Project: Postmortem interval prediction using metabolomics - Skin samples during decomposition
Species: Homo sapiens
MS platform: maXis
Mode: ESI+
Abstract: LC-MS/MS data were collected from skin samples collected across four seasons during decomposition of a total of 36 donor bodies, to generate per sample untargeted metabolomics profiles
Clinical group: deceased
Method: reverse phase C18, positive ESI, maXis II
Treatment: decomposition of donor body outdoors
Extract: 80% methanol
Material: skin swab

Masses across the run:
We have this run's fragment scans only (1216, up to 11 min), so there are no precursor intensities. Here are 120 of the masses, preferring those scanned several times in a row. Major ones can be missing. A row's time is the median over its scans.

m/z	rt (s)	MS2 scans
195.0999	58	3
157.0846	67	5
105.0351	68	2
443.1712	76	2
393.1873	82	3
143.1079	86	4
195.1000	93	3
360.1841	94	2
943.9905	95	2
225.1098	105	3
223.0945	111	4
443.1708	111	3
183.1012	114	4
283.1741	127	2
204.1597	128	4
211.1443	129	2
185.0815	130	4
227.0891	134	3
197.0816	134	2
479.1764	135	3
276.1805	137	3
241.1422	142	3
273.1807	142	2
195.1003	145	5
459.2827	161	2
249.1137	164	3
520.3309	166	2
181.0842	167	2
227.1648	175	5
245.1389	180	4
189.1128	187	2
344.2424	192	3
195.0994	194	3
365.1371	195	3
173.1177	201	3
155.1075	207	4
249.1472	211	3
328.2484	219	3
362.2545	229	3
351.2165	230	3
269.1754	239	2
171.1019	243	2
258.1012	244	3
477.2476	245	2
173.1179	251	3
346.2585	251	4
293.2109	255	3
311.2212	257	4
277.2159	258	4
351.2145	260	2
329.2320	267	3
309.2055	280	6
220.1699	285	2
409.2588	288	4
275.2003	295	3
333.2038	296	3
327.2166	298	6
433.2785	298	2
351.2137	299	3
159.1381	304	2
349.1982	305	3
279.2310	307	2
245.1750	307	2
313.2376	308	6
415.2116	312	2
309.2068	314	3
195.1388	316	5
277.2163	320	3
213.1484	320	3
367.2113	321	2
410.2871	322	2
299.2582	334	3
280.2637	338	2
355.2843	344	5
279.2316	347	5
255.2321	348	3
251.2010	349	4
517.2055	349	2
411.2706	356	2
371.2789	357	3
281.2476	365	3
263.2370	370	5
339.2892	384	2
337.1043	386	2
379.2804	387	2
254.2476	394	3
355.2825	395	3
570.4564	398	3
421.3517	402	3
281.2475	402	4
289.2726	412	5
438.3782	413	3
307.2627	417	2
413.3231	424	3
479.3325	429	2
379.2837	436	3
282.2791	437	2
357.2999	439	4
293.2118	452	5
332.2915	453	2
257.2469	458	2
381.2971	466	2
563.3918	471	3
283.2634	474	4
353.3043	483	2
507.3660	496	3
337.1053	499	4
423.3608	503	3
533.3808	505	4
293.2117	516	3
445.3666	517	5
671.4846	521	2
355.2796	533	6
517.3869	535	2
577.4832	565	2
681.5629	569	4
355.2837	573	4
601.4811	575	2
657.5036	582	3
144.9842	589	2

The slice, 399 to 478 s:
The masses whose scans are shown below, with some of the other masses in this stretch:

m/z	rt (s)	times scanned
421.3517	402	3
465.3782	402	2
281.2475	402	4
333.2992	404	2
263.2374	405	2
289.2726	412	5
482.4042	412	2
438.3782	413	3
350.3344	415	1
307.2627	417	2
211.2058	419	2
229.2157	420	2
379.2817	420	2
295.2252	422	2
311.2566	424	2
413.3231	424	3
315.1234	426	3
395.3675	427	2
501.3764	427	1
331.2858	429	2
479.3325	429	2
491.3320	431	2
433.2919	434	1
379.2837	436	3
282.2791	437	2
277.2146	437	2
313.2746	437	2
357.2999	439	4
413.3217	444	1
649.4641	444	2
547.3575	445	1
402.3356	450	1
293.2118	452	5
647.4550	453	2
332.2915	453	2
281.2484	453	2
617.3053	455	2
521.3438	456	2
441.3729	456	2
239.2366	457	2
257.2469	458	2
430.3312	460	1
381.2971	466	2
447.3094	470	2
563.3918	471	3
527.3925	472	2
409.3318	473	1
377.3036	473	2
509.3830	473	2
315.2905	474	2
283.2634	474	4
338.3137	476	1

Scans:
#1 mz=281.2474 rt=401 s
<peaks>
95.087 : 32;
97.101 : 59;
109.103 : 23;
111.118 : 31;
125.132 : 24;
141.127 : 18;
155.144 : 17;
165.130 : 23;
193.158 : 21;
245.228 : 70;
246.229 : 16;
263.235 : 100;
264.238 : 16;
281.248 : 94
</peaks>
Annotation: The ion is C18H33O2+.
Peaks:
281.248: precursor
263.235: C18H31O+ (H2O lost)
245.228: C18H29+ (2 H2O lost)
193.158: C13H21O+ (C5H12O lost)
155.144: C10H19O+
141.127: C9H17O+
125.132: C9H17+
111.118: C8H15+
97.101: C7H13+
95.087: C7H11+

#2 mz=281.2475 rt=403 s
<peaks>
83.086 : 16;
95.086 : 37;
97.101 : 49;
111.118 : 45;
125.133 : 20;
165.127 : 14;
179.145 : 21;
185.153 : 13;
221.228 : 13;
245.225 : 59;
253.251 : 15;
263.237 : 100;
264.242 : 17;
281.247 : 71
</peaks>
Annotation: Likely formula C18H32O2 ([M+H]+, ion C18H33O2+).
Peaks:
281.247: precursor
263.237: C18H31O+ (H2O lost)
253.251: C17H33O+ (CO lost)
245.225: C18H29+ (2 H2O lost)
221.228: C16H29+ (C2H4O2 lost)
185.153: C11H21O2+ (C7H12 lost)
179.145: C12H19O+
165.127: C11H17O+
125.133: C9H17+
111.118: C8H15+
97.101: C7H13+
95.086: C7H11+
83.086: C6H11+

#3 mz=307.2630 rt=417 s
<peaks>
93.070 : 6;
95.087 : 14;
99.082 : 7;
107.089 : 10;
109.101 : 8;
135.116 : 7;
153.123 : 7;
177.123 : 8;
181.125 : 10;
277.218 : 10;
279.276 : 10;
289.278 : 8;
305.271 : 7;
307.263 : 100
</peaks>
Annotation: Best ion formula, uncertain: C20H35O2+.

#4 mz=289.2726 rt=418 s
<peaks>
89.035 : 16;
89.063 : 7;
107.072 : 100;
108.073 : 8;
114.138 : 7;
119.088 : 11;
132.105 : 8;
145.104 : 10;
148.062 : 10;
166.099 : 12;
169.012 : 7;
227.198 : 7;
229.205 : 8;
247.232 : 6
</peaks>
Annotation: Likely formula C17H36O3 ([M+H]+, ion C17H37O3+). This scan alone may not settle the call.
Peaks:
107.072: C4H11O3+
Structure candidates for C17H36O3 [M+H]+, most likely first:
2-(2-tridecoxyethoxy)ethanol, CCCCCCCCCCCCCOCCOCCO: 0.10
other: 0.90

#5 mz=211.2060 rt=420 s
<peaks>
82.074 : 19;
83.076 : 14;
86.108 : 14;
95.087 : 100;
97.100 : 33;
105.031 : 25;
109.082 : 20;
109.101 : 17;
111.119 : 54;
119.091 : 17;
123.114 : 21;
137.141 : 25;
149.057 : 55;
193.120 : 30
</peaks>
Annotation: The ion is C14H27O+. This scan alone may not settle the call.

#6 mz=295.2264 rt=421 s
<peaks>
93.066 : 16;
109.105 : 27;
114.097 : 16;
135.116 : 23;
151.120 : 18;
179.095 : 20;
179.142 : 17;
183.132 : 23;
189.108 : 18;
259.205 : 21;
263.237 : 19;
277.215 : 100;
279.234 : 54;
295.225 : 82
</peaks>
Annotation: The ion is C18H31O3+.

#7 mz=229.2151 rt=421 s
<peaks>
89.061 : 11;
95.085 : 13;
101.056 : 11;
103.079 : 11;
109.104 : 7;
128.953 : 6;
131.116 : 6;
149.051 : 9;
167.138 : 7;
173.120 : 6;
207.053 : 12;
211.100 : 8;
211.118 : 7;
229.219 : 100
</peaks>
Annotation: Likely formula C14H28O2 ([M+H]+, ion C14H29O2+).

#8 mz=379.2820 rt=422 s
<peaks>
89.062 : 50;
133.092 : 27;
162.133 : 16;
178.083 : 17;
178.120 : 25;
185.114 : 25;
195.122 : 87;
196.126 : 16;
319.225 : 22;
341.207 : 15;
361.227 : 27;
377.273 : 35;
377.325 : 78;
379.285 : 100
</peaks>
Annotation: The ion is C21H40NaO4+. This ion alone may not settle the call. Some main peaks are unassigned, so the spectrum may be mixed.

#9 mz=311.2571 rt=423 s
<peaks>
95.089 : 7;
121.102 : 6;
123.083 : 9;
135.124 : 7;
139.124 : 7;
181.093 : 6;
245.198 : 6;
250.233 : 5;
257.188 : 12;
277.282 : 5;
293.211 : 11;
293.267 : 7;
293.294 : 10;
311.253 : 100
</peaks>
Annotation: Low-mass fragments fit 121.102 C9H13+.

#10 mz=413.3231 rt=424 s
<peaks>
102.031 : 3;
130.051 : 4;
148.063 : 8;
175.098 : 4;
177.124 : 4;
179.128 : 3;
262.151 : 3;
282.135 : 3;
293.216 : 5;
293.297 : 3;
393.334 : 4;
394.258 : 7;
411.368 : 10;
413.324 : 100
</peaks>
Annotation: Best ion formula, uncertain: C24H45O5+. This scan alone may not settle the call.

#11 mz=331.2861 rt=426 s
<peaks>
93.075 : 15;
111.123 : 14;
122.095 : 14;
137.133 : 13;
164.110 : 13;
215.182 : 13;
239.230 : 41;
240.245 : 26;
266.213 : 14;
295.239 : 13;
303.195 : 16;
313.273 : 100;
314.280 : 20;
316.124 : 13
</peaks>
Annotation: Best ion formula, uncertain: C19H39O4+.

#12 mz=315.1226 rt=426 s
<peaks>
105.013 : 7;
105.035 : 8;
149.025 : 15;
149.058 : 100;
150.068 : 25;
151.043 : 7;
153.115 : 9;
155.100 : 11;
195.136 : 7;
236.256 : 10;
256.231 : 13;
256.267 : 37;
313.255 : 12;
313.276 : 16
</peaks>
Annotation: [M+H]+ of C18H18O5; best candidate, uncertain: Diethylene glycol dibenzoate, O=C(OCCOCCOC(=O)c1ccccc1)c1ccccc1. This scan alone may not settle the call.
Peaks:
149.058: C9H9O2+
Structure candidates for C18H18O5 [M+H]+, most likely first:
Diethylene glycol dibenzoate, O=C(OCCOCCOC(=O)c1ccccc1)c1ccccc1: 0.62
other: 0.38

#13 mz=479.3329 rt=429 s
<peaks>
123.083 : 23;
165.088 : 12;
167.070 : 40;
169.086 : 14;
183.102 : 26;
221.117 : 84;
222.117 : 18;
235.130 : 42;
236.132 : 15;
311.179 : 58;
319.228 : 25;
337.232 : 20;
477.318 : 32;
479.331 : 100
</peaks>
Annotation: Likely formula C26H48O6 ([M+Na]+, ion C26H48NaO6+). This scan alone may not settle the call.
Peaks:
479.331: precursor
337.232: C18H34NaO4+
319.228: C18H32NaO3+
235.130: C12H20NaO3+
183.102: C10H15O3+
169.086: C9H13O3+
167.070: C9H11O3+
165.088: C8H14NaO2+

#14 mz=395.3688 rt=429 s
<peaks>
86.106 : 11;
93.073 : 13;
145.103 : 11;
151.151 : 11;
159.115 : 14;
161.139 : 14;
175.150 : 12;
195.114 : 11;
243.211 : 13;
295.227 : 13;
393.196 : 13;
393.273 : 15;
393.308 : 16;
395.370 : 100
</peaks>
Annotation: Best ion formula, uncertain: C29H47+. This scan alone may not settle the call.

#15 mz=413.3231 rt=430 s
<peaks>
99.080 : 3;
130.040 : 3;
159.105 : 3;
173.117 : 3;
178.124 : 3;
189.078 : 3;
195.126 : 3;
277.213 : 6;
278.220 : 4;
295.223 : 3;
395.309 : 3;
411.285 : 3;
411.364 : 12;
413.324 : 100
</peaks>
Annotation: Best ion formula, uncertain: C24H45O5+. This scan alone may not settle the call.

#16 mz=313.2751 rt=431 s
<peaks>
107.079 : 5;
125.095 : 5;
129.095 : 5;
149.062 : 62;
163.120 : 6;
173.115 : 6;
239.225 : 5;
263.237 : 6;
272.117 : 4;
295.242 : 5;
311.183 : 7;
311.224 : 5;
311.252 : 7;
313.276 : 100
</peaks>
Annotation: The ion is C19H37O3+. This scan alone may not settle the call.

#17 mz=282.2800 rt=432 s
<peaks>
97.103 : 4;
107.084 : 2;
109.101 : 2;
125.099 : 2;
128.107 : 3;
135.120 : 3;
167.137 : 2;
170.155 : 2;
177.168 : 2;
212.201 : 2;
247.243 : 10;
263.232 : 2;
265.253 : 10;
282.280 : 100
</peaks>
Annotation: Tentatively the lipid FA 18:1 amide (C18H35NO, [M+H]+).
Peaks:
282.280: precursor
265.253: C18H33O+ (NH3 lost)
247.243: C18H31+ (H2O + NH3 lost)
212.201: C13H26NO+ (C5H10 lost)
170.155: C10H20NO+
128.107: C7H14NO+
109.101: C8H13+
107.084: C8H11+

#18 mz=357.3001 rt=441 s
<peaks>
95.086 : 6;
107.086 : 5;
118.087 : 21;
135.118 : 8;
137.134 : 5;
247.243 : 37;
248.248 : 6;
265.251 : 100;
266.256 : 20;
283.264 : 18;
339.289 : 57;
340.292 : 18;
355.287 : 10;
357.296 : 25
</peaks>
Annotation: Likely formula C21H40O4 ([M+H]+, ion C21H41O4+). Likely class: Glycerolipids.
Peaks:
339.289: C21H39O3+ (H2O lost)
283.264: C18H35O2+ (C3H6O2 lost)
265.251: C18H33O+ (C3H8O3 lost)
247.243: C18H31+
137.134: C10H17+
135.118: C10H15+
107.086: C8H11+
95.086: C7H11+

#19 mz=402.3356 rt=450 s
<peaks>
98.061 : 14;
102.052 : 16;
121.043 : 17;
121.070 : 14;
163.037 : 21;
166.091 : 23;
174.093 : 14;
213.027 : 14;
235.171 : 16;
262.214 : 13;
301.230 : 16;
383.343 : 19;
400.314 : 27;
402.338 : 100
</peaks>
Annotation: The ion is C26H44NO2+. This scan alone may not settle the call.

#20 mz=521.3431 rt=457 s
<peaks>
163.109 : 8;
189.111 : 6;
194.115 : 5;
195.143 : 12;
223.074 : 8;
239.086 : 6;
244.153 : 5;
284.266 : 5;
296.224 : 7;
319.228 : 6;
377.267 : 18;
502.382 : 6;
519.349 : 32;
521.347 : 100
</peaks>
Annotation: Unknown.

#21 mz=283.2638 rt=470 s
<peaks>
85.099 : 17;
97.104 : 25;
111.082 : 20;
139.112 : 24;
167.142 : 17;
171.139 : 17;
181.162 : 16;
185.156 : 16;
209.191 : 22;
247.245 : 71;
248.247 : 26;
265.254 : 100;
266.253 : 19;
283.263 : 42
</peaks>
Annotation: The ion is C18H35O2+.
Peaks:
283.263: precursor
265.254: C18H33O+ (H2O lost)
247.245: C18H31+ (2 H2O lost)
209.191: C14H25O+ (C4H10O lost)
171.139: C10H19O2+
167.142: C11H19O+
139.112: C9H15O+
111.082: C7H11O+

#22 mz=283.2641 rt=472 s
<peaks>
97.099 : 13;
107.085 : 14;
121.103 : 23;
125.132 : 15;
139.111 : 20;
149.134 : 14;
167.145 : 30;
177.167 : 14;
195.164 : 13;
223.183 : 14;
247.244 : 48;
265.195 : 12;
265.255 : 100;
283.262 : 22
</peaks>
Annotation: The ion is C18H35O2+.
Peaks:
283.262: precursor
265.255: C18H33O+ (H2O lost)
247.244: C18H31+ (2 H2O lost)
167.145: C11H19O+
139.111: C9H15O+
125.132: C9H17+
121.103: C9H13+
107.085: C8H11+

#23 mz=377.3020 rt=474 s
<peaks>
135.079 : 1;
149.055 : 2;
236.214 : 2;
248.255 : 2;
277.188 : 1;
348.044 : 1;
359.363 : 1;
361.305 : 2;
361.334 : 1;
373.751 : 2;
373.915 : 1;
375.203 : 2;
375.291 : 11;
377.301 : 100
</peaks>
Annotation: Candidate ion formulas, none certain: C24H41O3+ 0.20.

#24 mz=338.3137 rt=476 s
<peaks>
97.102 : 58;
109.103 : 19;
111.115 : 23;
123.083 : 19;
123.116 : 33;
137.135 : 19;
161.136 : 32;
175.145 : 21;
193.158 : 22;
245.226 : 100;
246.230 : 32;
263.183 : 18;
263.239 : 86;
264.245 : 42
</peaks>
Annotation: Best ion formula, uncertain: C22H41O2+. What was isolated is the M+1 isotope of that ion.

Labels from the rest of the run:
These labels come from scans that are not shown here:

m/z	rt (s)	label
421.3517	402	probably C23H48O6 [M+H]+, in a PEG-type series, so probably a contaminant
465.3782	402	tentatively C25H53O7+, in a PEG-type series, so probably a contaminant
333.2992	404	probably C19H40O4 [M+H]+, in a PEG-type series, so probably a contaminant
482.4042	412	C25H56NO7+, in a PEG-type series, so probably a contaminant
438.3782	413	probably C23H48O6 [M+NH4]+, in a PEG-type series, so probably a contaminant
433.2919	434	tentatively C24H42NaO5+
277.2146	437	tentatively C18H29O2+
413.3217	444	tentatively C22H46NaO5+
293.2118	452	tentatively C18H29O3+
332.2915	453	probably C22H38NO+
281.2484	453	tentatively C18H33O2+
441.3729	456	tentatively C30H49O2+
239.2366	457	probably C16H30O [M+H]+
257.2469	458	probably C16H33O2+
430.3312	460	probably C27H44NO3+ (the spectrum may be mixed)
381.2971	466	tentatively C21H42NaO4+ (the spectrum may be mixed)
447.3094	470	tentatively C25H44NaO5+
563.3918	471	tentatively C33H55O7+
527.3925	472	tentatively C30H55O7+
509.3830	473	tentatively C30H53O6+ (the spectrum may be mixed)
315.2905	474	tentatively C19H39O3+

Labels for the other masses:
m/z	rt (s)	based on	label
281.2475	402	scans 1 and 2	probably C18H32O2 [M+H]+
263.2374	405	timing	probably [M+H-H2O]+ of the molecule that gives 281.2475 (C18H32O2)
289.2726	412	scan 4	probably C17H36O3 [M+H]+, in a PEG-type series, so probably a contaminant
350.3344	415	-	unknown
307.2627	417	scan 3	tentatively C20H35O2+
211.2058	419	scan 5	probably C14H27O+
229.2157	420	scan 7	probably C14H28O2 [M+H]+
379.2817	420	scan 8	probably C21H40NaO4+ (the spectrum may be mixed)
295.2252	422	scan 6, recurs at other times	probably C18H31O3+ (perhaps background, or a peak's tail)
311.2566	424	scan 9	unknown
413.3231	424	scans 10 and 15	tentatively C24H45O5+
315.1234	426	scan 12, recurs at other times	tentatively Diethylene glycol dibenzoate, C18H18O5 [M+H]+, usually a lab contaminant (perhaps background, or a peak's tail)
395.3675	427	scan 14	tentatively C29H47+
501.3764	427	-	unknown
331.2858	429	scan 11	tentatively C19H39O4+
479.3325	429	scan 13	probably C26H48O6 [M+Na]+
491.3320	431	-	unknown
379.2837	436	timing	probably [M+Na]+ of the molecule that gives 357.2999 (C21H40O4)
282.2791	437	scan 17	tentatively FA 18:1 amide, C18H35NO [M+H]+, usually a lab contaminant
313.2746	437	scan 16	probably C19H37O3+
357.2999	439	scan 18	probably C21H40O4 [M+H]+
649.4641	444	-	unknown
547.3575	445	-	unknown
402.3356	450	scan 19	probably C26H44NO2+
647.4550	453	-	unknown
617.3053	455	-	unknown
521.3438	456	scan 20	unknown
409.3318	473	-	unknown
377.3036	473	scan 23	unknown
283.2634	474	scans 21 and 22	C18H35O2+
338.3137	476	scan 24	perhaps an isotope peak of C22H41O2+

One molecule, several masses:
- At 402 s, 2 masses probably come from one molecule, C18H32O2: 281.2475 [M+H]+ and 263.2374 [M+H-H2O]+.
- At 439 s, 2 masses probably come from one molecule, C21H40O4: 357.2999 [M+H]+ and 379.2837 [M+Na]+.